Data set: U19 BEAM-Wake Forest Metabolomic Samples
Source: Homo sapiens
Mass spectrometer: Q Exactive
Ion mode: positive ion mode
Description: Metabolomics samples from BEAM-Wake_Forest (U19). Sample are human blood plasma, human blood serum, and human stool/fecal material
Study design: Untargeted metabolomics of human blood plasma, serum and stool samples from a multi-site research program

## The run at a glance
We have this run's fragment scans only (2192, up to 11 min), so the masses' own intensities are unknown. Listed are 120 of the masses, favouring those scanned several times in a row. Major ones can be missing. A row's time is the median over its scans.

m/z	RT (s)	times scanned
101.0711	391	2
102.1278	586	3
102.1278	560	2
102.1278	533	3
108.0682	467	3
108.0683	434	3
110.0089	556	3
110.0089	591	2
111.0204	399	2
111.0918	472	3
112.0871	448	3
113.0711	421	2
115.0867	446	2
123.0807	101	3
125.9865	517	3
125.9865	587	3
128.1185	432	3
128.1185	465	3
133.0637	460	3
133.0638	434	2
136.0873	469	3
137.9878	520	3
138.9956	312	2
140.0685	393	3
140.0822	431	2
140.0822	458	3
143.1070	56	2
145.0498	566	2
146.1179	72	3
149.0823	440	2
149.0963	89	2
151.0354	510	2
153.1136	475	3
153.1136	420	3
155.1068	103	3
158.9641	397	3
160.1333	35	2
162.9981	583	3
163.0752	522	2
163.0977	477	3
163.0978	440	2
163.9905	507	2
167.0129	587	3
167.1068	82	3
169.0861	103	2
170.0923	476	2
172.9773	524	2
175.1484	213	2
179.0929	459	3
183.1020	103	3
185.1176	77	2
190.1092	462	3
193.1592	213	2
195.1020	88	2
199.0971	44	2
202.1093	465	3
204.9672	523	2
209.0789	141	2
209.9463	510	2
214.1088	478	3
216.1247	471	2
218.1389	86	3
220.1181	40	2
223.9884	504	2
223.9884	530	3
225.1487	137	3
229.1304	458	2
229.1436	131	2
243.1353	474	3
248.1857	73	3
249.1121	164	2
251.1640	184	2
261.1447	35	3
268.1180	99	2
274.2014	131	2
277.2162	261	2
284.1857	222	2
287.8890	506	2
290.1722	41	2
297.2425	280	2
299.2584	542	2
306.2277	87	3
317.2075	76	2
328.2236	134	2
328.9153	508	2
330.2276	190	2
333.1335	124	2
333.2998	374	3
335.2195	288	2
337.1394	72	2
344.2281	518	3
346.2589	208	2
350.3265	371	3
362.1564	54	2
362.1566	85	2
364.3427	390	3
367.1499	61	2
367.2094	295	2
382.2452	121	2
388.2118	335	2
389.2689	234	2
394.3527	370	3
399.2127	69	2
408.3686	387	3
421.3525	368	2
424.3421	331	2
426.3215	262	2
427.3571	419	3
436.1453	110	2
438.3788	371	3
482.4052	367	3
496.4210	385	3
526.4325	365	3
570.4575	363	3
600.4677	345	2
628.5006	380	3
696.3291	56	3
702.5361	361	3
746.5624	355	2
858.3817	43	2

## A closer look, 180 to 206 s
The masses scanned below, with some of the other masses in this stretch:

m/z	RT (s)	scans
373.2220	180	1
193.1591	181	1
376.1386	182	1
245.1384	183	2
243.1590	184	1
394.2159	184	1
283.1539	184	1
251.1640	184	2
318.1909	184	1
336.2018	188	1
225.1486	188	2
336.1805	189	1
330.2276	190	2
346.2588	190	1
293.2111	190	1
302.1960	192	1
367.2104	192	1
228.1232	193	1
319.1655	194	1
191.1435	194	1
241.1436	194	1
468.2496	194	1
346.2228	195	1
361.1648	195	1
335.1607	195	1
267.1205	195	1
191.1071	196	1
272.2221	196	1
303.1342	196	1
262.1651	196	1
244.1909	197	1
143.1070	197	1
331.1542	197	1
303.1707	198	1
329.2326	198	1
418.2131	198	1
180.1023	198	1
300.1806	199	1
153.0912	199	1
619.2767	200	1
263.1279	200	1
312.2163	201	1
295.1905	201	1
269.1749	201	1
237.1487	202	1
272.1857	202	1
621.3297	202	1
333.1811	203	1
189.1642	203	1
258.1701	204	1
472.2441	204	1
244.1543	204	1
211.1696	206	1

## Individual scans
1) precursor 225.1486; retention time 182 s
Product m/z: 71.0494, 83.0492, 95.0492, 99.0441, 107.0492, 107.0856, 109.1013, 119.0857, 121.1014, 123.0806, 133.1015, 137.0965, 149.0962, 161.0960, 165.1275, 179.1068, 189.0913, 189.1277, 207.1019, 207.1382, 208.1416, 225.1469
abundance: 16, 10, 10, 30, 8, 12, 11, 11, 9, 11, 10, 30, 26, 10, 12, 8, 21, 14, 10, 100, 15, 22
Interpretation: Ion C13H21O3+, likely [M+H]+ of C13H20O3; structure open.
Peak formulas, by exact mass: 225.1469: C13H21O3+ precursor; 207.1382: C13H19O2+ (loss of H2O); 189.1277: C13H17O+ (loss of 2 H2O); 179.1068: C11H15O2+ (loss of C2H6O); 165.1275: C11H17O+ (loss of C2H4O2); 161.0960: C11H13O+; 149.0962: C10H13O+ (loss of C3H8O2); 137.0965: C9H13O+ (loss of C4H8O2); 133.1015: C10H13+ (loss of C3H8O3); 123.0806: C8H11O+; 121.1014: C9H13+; 119.0857: C9H11+; 109.1013: C8H13+; 107.0856: C8H11+; 107.0492: C7H7O+; 99.0441: C5H7O2+; 95.0492: C6H7O+; 83.0492: C5H7O+; 71.0494: C4H7O+

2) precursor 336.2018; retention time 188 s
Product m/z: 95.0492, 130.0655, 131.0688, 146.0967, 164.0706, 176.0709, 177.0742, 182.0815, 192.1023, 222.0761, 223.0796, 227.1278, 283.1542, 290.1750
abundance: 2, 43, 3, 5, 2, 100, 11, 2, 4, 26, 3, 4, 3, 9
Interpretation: Best ion formula, uncertain: C15H30NO7+.
Peak formulas, by exact mass: 176.0709: C10H10NO2+

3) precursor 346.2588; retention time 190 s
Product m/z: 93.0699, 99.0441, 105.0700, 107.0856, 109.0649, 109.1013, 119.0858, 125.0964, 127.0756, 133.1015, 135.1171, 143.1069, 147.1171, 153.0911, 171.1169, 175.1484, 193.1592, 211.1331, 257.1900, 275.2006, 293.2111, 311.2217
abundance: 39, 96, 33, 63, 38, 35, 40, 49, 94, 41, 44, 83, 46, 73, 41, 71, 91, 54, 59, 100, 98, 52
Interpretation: Ion C18H36NO5+, likely [M+NH4]+ of C18H32O5; structure open.
Peak formulas, by exact mass: 311.2217: C18H31O4+ (loss of H2O + NH3); 293.2111: C18H29O3+ (loss of 2 H2O + NH3); 275.2006: C18H27O2+; 257.1900: C18H25O+; 175.1484: C13H19+; 171.1169: C13H15+; 153.0911: C9H13O2+; 147.1171: C11H15+; 143.1069: C8H15O2+; 135.1171: C10H15+; 133.1015: C10H13+; 127.0756: C7H11O2+; 125.0964: C8H13O+; 119.0858: C9H11+; 109.1013: C8H13+; 109.0649: C7H9O+; 107.0856: C8H11+; 105.0700: C8H9+; 99.0441: C5H7O2+; 93.0699: C7H9+

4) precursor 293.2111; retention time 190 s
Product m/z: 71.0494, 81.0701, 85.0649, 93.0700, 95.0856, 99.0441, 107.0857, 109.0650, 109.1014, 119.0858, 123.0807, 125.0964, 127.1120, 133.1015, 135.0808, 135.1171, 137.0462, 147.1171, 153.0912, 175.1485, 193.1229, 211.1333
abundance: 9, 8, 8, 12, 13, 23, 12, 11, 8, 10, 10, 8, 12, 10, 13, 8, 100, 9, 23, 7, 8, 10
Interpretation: Comes out with scan 3, and the two masses fit one molecule, C18H32O5, as [M+NH4]+ there and [M+H-2H2O]+ here. So this ion is probably C18H29O3+.
Peak formulas, by exact mass: 211.1333: C12H19O3+ (loss of C6H10); 193.1229: C12H17O2+; 175.1485: C13H19+; 153.0912: C9H13O2+; 147.1171: C11H15+; 135.1171: C10H15+; 135.0808: C9H11O+; 133.1015: C10H13+; 127.1120: C8H15O+; 125.0964: C8H13O+; 123.0807: C8H11O+; 119.0858: C9H11+; 109.1014: C8H13+; 109.0650: C7H9O+; 107.0857: C8H11+; 99.0441: C5H7O2+; 95.0856: C7H11+; 93.0700: C7H9+; 85.0649: C5H9O+; 81.0701: C6H9+; 71.0494: C4H7O+

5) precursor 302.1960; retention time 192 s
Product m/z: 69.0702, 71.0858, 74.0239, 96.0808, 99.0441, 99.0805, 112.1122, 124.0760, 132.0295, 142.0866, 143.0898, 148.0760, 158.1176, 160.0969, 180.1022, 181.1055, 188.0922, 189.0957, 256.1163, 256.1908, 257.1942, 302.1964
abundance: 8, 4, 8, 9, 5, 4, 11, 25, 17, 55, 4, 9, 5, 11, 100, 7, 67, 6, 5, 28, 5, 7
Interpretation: Ion C15H28NO5+, likely [M+H]+ of C15H27NO5; structure open. Likely class: Carboxylic acids and derivatives.
Peak formulas, by exact mass: 302.1964: C15H28NO5+ precursor; 256.1908: C14H26NO3+ (loss of CH2O2); 188.0922: C8H14NO4+; 160.0969: C7H14NO3+; 158.1176: C8H16NO2+; 148.0760: C9H10NO+; 142.0866: C7H12NO2+; 132.0295: C4H6NO4+; 124.0760: C7H10NO+; 112.1122: C7H14N+; 99.0441: C5H7O2+; 96.0808: C6H10N+; 74.0239: C2H4NO2+; 69.0702: C5H9+

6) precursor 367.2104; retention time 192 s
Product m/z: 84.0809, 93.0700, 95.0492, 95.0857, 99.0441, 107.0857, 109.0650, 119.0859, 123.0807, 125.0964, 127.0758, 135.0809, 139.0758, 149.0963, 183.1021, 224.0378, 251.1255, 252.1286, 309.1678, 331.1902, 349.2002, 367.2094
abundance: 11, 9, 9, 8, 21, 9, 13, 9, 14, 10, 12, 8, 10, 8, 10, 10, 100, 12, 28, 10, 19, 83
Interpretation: Reads as magnesium adduct ion (MgC16H36O5Cl+).

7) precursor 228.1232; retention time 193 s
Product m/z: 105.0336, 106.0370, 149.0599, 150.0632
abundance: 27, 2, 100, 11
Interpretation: Likely 2-(2-Hydroxyethoxy)ethyl benzoate, O=C(OCCOCCO)c1ccccc1 (C11H14O4, [M+NH4]+). Likely class: Benzene and substituted derivatives.
Candidates for C11H14O4 [M+NH4]+, with the chance of each: 0.82 2-(2-Hydroxyethoxy)ethyl benzoate, O=C(OCCOCCO)c1ccccc1; 0.18 not listed
Peak formulas, by exact mass: 149.0599: C9H9O2+; 105.0336: C7H5O+ benzoyl

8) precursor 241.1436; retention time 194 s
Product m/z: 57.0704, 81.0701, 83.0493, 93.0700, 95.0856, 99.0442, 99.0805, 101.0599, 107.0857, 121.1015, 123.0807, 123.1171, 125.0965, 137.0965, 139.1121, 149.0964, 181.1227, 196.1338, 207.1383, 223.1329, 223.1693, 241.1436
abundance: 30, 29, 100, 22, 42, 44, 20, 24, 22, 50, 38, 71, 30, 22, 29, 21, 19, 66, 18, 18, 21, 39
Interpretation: Ion C13H21O4+, likely [M+H]+ of C13H20O4; structure open.
Peak formulas, by exact mass: 241.1436: C13H21O4+ precursor; 223.1329: C13H19O3+ (loss of H2O); 181.1227: C11H17O2+ (loss of C2H4O2); 149.0964: C10H13O+ (loss of C3H8O3); 139.1121: C9H15O+; 137.0965: C9H13O+; 125.0965: C8H13O+; 123.1171: C9H15+; 123.0807: C8H11O+; 121.1015: C9H13+; 107.0857: C8H11+; 101.0599: C5H9O2+; 99.0805: C6H11O+; 99.0442: C5H7O2+; 95.0856: C7H11+; 93.0700: C7H9+; 83.0493: C5H7O+; 81.0701: C6H9+; 57.0704: C4H9+

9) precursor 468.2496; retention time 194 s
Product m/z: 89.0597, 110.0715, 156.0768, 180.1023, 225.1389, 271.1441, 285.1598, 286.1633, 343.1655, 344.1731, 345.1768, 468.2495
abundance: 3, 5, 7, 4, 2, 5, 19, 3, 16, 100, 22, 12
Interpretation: Best ion formula, uncertain: C26H34N3O5+. This scan alone may not settle the call.
Peak formulas, by exact mass: 468.2495: C26H34N3O5+ precursor; 344.1731: C19H24N2O4+•; 343.1655: C19H23N2O4+; 285.1598: C17H21N2O2+; 271.1441: C16H19N2O2+; 156.0768: C6H10N3O2+; 110.0715: C5H8N3+

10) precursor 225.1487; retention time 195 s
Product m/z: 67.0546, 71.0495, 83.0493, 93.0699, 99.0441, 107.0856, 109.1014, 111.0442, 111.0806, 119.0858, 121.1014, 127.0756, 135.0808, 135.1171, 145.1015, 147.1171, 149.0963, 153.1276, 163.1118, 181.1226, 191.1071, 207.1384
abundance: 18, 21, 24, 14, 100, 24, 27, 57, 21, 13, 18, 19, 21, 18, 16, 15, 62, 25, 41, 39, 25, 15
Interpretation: The ion is C13H21O3+.
Peak formulas, by exact mass: 207.1384: C13H19O2+ (loss of H2O); 191.1071: C12H15O2+; 181.1226: C11H17O2+ (loss of C2H4O); 163.1118: C11H15O+ (loss of C2H6O2); 153.1276: C10H17O+ (loss of C3H4O2); 149.0963: C10H13O+ (loss of C3H8O2); 147.1171: C11H15+ (loss of C2H6O3); 145.1015: C11H13+; 135.1171: C10H15+ (loss of C3H6O3); 135.0808: C9H11O+ (loss of C4H10O2); 127.0756: C7H11O2+ (loss of C6H10O); 121.1014: C9H13+; 119.0858: C9H11+; 111.0806: C7H11O+; 111.0442: C6H7O2+; 109.1014: C8H13+; 107.0856: C8H11+; 99.0441: C5H7O2+; 93.0699: C7H9+; 83.0493: C5H7O+; 71.0495: C4H7O+; 67.0546: C5H7+

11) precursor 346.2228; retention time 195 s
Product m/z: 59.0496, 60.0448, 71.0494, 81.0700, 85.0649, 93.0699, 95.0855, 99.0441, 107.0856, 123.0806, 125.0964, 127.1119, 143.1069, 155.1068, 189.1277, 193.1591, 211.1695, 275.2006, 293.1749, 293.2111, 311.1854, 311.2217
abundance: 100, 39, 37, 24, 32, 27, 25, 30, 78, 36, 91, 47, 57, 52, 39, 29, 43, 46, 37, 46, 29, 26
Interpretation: Best ion formula, uncertain: C17H32NO6+.
Peak formulas, by exact mass: 311.1854: C17H27O5+ (loss of H2O + NH3); 293.1749: C17H25O4+ (loss of 2 H2O + NH3); 211.1695: C13H23O2+; 193.1591: C13H21O+; 189.1277: C13H17O+; 155.1068: C9H15O2+; 143.1069: C8H15O2+; 127.1119: C8H15O+; 125.0964: C8H13O+; 123.0806: C8H11O+; 107.0856: C8H11+; 99.0441: C5H7O2+; 95.0855: C7H11+; 93.0699: C7H9+; 85.0649: C5H9O+; 81.0700: C6H9+; 71.0494: C4H7O+; 59.0496: C3H7O+

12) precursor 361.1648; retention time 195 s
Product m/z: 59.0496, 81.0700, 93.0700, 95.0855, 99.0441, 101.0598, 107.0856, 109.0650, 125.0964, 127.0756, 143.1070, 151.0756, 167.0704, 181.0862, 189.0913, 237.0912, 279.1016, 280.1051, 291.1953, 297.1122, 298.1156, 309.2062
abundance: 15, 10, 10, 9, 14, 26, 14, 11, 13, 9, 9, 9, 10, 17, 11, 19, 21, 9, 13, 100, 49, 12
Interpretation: Ion C20H25O6+, likely [M+H]+ of C20H24O6; structure open.
Candidates for C20H24O6 [M+H]+, with the chance of each: 0.20 Dihydrodehydrodiconiferyl alcohol, COc1cc(C2Oc3c(OC)cc(CCCO)cc3C2CO)ccc1O; 0.07 Fisetinidol-4beta-ol 3,4,7,3',4'-pentamethyl ether, COc1ccc2c(c1)OC(c1ccc(OC)c(OC)c1)C(OC)C2OC; 0.04 COC(=O)c1ccc(C=CC2=CC(OC)(OC)C=CC2(OC)OC)cc1; 0.69 not listed
Peak formulas, by exact mass: 297.1122: C18H17O4+; 279.1016: C18H15O3+; 189.0913: C12H13O2+; 181.0862: C10H13O3+; 167.0704: C9H11O3+; 151.0756: C9H11O2+; 143.1070: C8H15O2+; 127.0756: C7H11O2+; 125.0964: C8H13O+; 109.0650: C7H9O+; 107.0856: C8H11+; 101.0598: C5H9O2+; 99.0441: C5H7O2+; 95.0855: C7H11+; 93.0700: C7H9+; 81.0700: C6H9+; 59.0496: C3H7O+

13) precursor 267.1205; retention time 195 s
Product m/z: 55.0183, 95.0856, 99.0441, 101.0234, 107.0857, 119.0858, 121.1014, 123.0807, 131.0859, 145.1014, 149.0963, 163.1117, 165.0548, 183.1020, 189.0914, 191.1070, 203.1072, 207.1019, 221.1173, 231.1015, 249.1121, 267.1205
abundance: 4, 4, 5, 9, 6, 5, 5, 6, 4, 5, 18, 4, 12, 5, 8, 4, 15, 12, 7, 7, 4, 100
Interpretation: Ion C12H20NaO5+, likely [M+Na]+ of C12H20O5; structure open. This scan alone may not settle the call.
Peak formulas, by exact mass: 267.1205: C12H20NaO5+ precursor; 207.1019: C12H15O3+; 191.1070: C12H15O2+; 189.0914: C12H13O2+; 183.1020: C10H15O3+ (loss of C2H5NaO2); 165.0548: C9H9O3+; 163.1117: C11H15O+; 149.0963: C10H13O+; 145.1014: C11H13+; 131.0859: C10H11+; 123.0807: C8H11O+; 121.1014: C9H13+; 119.0858: C9H11+; 107.0857: C8H11+; 101.0234: C4H5O3+; 99.0441: C5H7O2+; 95.0856: C7H11+; 55.0183: C3H3O+

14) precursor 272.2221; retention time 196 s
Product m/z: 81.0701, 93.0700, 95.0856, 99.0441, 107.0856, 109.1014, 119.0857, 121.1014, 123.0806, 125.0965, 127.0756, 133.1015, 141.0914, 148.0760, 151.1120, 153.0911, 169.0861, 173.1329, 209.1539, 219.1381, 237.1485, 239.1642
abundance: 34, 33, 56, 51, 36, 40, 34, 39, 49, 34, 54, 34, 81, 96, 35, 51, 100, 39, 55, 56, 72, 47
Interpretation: Ion C15H30NO3+, likely [M+NH4]+ of C15H26O3; structure open.
Peak formulas, by exact mass: 209.1539: C13H21O2+; 173.1329: C13H17+; 141.0914: C8H13O2+; 133.1015: C10H13+; 127.0756: C7H11O2+; 125.0965: C8H13O+; 123.0806: C8H11O+; 121.1014: C9H13+; 119.0857: C9H11+; 109.1014: C8H13+; 107.0856: C8H11+; 99.0441: C5H7O2+; 95.0856: C7H11+; 93.0700: C7H9+; 81.0701: C6H9+

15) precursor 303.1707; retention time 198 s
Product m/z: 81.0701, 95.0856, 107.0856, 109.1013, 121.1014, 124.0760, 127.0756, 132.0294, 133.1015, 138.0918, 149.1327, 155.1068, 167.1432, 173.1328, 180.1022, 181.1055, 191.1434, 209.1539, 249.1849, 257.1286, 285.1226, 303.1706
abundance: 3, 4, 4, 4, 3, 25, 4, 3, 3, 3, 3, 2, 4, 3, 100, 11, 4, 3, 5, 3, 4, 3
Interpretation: Best ion formula, uncertain: C17H23N2O3+.
Peak formulas, by exact mass: 303.1706: C17H23N2O3+ precursor; 191.1434: C13H19O+; 180.1022: C10H14NO2+; 167.1432: C11H19O+; 124.0760: C7H10NO+; 95.0856: C7H11+

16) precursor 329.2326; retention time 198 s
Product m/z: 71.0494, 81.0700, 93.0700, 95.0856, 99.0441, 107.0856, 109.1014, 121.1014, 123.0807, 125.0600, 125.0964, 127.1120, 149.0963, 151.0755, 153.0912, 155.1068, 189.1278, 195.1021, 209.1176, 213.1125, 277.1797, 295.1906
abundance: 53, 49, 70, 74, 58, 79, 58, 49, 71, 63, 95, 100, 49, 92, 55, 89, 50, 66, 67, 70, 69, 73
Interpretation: Ion C18H33O5+, likely [M+H]+ of C18H32O5; structure open.
Peak formulas, by exact mass: 295.1906: C17H27O4+; 277.1797: C17H25O3+; 213.1125: C11H17O4+; 155.1068: C9H15O2+; 153.0912: C9H13O2+; 151.0755: C9H11O2+; 149.0963: C10H13O+; 127.1120: C8H15O+; 125.0964: C8H13O+; 125.0600: C7H9O2+; 123.0807: C8H11O+; 121.1014: C9H13+; 109.1014: C8H13+; 107.0856: C8H11+; 99.0441: C5H7O2+; 95.0856: C7H11+; 93.0700: C7H9+; 81.0700: C6H9+; 71.0494: C4H7O+

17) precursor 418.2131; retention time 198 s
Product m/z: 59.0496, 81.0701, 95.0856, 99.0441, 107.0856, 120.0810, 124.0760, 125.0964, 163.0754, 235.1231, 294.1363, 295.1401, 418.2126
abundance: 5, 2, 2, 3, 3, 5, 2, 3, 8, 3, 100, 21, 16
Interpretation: Ranked ion formulas (unconfirmed): C25H28N3O3+, score 0.11. Fragments with one fitting formula: 120.0810 C8H10N+, 59.0496 C3H7O+.

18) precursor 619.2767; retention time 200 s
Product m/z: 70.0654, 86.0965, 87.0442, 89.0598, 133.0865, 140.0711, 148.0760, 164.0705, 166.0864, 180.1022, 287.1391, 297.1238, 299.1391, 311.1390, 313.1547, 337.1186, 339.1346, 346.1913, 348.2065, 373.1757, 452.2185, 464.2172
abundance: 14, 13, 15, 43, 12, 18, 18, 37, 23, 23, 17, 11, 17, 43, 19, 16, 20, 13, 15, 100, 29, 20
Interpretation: Ion C33H39N4O8+, likely [M+H]+ of C33H38N4O8; structure open. Likely class: Tetrapyrroles and derivatives.
Candidates for C33H38N4O8 [M+H]+, with the chance of each: 0.12 C=CC1=C(C)C(Cc2[nH]c(C3c4[nH]c(CC5NC(=O)C(C)=C5CCO)c(C)c4C(=O)C3C(=O)O)c(CCC(=O)O)c2C)NC1=O (in silico); 0.88 not listed
Peak formulas, by exact mass: 464.2172: C26H30N3O5+; 452.2185: C25H30N3O5+; 373.1757: C20H25N2O5+; 348.2065: C22H26N3O+; 346.1913: C22H24N3O+; 339.1346: C19H19N2O4+; 337.1186: C19H17N2O4+; 313.1547: C18H21N2O3+; 311.1390: C18H19N2O3+; 299.1391: C17H19N2O3+; 297.1238: C17H17N2O3+; 287.1391: C16H19N2O3+; 180.1022: C10H14NO2+; 166.0864: C9H12NO2+; 164.0705: C9H10NO2+; 148.0760: C9H10NO+; 140.0711: C7H10NO2+; 87.0442: C4H7O2+; 86.0965: C5H12N+; 70.0654: C4H8N+

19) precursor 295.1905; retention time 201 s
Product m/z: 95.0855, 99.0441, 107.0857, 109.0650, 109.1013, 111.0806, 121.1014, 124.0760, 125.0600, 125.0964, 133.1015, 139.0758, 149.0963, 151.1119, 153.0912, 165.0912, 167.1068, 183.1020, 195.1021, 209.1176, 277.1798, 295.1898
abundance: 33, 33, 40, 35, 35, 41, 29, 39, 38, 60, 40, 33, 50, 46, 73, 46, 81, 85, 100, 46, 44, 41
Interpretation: The ion is C17H27O4+.
Peak formulas, by exact mass: 295.1898: C17H27O4+ precursor; 277.1798: C17H25O3+ (loss of H2O); 209.1176: C12H17O3+ (loss of C5H10O); 195.1021: C11H15O3+; 183.1020: C10H15O3+; 167.1068: C10H15O2+; 165.0912: C10H13O2+; 153.0912: C9H13O2+; 151.1119: C10H15O+; 149.0963: C10H13O+; 139.0758: C8H11O2+; 133.1015: C10H13+; 125.0964: C8H13O+; 125.0600: C7H9O2+; 121.1014: C9H13+; 111.0806: C7H11O+; 109.1013: C8H13+; 109.0650: C7H9O+; 107.0857: C8H11+; 99.0441: C5H7O2+; 95.0855: C7H11+

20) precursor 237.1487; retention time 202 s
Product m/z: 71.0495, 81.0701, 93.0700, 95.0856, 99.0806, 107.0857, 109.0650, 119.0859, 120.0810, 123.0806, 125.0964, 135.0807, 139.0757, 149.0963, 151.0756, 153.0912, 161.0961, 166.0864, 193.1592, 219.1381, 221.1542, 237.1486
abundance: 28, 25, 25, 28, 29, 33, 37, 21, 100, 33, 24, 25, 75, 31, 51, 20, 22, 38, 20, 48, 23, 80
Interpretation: Mass differences fit H2O to 219.1381, CO2 to 193.1592. Fragments with one fitting formula: 153.0912 C9H13O2+, 151.0756 C9H11O2+, 149.0963 C10H13O+, 139.0757 C8H11O2+, 135.0807 C9H11O+, 125.0964 C8H13O+, 123.0806 C8H11O+, 119.0859 C9H11+, 109.0650 C7H9O+, 107.0857 C8H11+, 99.0806 C6H11O+, 95.0856 C7H11+, 93.0700 C7H9+, 81.0701 C6H9+, 71.0495 C4H7O+.

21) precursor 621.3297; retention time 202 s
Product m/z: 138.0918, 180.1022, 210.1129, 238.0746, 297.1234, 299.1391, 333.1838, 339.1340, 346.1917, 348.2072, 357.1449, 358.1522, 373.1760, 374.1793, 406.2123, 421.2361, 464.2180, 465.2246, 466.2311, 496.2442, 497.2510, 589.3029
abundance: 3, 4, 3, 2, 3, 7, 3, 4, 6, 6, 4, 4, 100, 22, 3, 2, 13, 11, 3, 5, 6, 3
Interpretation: Best ion formula, uncertain: C34H45N4O7+.
Peak formulas, by exact mass: 496.2442: C27H34N3O6+; 464.2180: C26H30N3O5+; 373.1760: C20H25N2O5+; 348.2072: C22H26N3O+; 346.1917: C22H24N3O+; 339.1340: C19H19N2O4+; 299.1391: C17H19N2O3+; 180.1022: C10H14NO2+

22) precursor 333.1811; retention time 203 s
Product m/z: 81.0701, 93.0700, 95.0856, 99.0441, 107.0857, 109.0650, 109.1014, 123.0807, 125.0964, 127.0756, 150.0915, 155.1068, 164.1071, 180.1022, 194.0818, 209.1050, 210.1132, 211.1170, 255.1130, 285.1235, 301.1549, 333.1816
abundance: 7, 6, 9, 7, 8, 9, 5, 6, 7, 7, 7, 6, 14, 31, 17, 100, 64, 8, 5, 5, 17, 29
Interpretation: Best ion formula, uncertain: C18H25N2O4+.
Peak formulas, by exact mass: 333.1816: C18H25N2O4+ precursor; 301.1549: C17H21N2O3+ (loss of CH4O); 285.1235: C16H17N2O3+; 255.1130: C15H15N2O2+; 210.1132: C11H16NO3+; 209.1050: C11H15NO3+•; 194.0818: C10H12NO3+; 180.1022: C10H14NO2+; 164.1071: C10H14NO+; 155.1068: C9H15O2+; 150.0915: C9H12NO+; 127.0756: C7H11O2+; 125.0964: C8H13O+; 123.0807: C8H11O+; 109.1014: C8H13+; 109.0650: C7H9O+; 107.0857: C8H11+; 99.0441: C5H7O2+; 95.0856: C7H11+; 93.0700: C7H9+; 81.0701: C6H9+

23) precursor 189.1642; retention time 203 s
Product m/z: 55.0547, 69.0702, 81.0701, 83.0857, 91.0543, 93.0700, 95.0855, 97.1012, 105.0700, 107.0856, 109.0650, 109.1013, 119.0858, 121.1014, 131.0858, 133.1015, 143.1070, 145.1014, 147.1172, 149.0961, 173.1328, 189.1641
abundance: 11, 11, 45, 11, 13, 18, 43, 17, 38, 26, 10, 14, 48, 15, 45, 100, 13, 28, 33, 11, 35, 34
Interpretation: Best ion formula, uncertain: C14H21+.
Peak formulas, by exact mass: 189.1641: C14H21+ precursor; 173.1328: C13H17+ (loss of CH4); 147.1172: C11H15+ (loss of C3H6); 145.1014: C11H13+ (loss of C3H8); 133.1015: C10H13+ (loss of C4H8); 131.0858: C10H11+ (loss of C4H10); 121.1014: C9H13+ (loss of C5H8); 119.0858: C9H11+ (loss of C5H10); 109.1013: C8H13+ (loss of C6H8); 107.0856: C8H11+ (loss of C6H10); 105.0700: C8H9+ (loss of C6H12); 97.1012: C7H13+ (loss of C7H8); 95.0855: C7H11+ (loss of C7H10); 93.0700: C7H9+ (loss of C7H12); 91.0543: C7H7+ (loss of C7H14); 83.0857: C6H11+; 81.0701: C6H9+; 69.0702: C5H9+; 55.0547: C4H7+

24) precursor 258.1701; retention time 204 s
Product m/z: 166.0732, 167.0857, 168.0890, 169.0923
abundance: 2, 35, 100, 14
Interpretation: The ion is C13H24NO4+. This scan alone may not settle the call. Much of the strong signal is not assigned to this ion.

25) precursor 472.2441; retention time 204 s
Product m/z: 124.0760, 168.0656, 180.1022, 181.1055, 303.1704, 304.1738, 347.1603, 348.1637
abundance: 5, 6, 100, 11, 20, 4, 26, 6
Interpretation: Ion C25H34N3O6+, likely [M+H]+ of C25H33N3O6; structure open. This scan alone may not settle the call.
Peak formulas, by exact mass: 347.1603: C18H23N2O5+; 303.1704: C17H23N2O3+; 180.1022: C10H14NO2+; 168.0656: C8H10NO3+; 124.0760: C7H10NO+

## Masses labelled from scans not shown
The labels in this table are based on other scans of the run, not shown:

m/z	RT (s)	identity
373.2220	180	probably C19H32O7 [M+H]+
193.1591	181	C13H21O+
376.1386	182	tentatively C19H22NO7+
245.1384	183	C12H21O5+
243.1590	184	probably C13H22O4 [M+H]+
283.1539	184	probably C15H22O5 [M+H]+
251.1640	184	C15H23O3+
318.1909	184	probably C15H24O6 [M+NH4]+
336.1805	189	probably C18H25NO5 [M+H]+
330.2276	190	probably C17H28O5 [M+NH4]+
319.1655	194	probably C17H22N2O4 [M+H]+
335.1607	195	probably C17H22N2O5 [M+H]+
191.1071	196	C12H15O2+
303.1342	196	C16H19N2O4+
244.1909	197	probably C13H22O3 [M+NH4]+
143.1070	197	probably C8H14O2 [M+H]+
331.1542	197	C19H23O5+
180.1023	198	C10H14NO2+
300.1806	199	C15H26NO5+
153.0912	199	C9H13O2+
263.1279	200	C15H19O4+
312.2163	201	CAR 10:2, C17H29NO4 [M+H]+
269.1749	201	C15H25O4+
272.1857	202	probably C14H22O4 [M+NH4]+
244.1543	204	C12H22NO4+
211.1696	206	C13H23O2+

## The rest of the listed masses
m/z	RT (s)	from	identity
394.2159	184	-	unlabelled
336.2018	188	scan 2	tentatively C15H30NO7+
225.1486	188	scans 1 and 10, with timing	probably [M+H-H2O]+ of the molecule that gives 243.1590 (C13H22O4)
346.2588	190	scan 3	probably C18H32O5 [M+NH4]+
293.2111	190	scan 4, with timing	probably [M+H-2H2O]+ of the molecule that gives 346.2588 (C18H32O5)
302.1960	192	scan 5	probably C15H27NO5 [M+H]+
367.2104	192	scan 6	probably a magnesium adduct ion
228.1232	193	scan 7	likely 2-(2-Hydroxyethoxy)ethyl benzoate, C11H14O4 [M+NH4]+, usually a lab contaminant
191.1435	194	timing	probably [M+H-2H2O]+ of the molecule that gives 244.1909 (C13H22O3)
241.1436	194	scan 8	probably C13H20O4 [M+H]+
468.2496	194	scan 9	tentatively C26H34N3O5+
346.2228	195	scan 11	tentatively C17H32NO6+
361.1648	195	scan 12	probably C20H24O6 [M+H]+
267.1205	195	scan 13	probably C12H20O5 [M+Na]+
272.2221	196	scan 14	probably C15H26O3 [M+NH4]+
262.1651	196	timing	probably [M+NH4]+ of the molecule that gives 267.1205 (C12H20O5)
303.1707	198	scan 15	tentatively C17H23N2O3+
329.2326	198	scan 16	probably C18H32O5 [M+H]+
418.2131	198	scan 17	unlabelled
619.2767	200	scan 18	probably C33H38N4O8 [M+H]+
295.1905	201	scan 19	C17H27O4+
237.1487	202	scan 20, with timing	probably [M+H-H2O]+ of the molecule that gives 272.1857 (C14H22O4)
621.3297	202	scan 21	tentatively C34H45N4O7+
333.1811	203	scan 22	tentatively C18H25N2O4+
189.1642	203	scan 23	tentatively C14H21+
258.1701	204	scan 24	probably C13H24NO4+ (the spectrum may be mixed)
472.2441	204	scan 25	probably C25H33N3O6 [M+H]+

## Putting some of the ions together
- At 184 s, 2 masses probably come from one molecule, C13H22O4: 243.1590 [M+H]+ and 225.1486 [M+H-H2O]+.
- At 190 s, 2 masses probably come from one molecule, C18H32O5: 346.2588 [M+NH4]+ and 293.2111 [M+H-2H2O]+.
- At 195 s, 2 masses probably come from one molecule, C12H20O5: 267.1205 [M+Na]+ and 262.1651 [M+NH4]+.
- At 197 s, 2 masses probably come from one molecule, C13H22O3: 244.1909 [M+NH4]+ and 191.1435 [M+H-2H2O]+.
- At 202 s, 2 masses probably come from one molecule, C14H22O4: 272.1857 [M+NH4]+ and 237.1487 [M+H-H2O]+.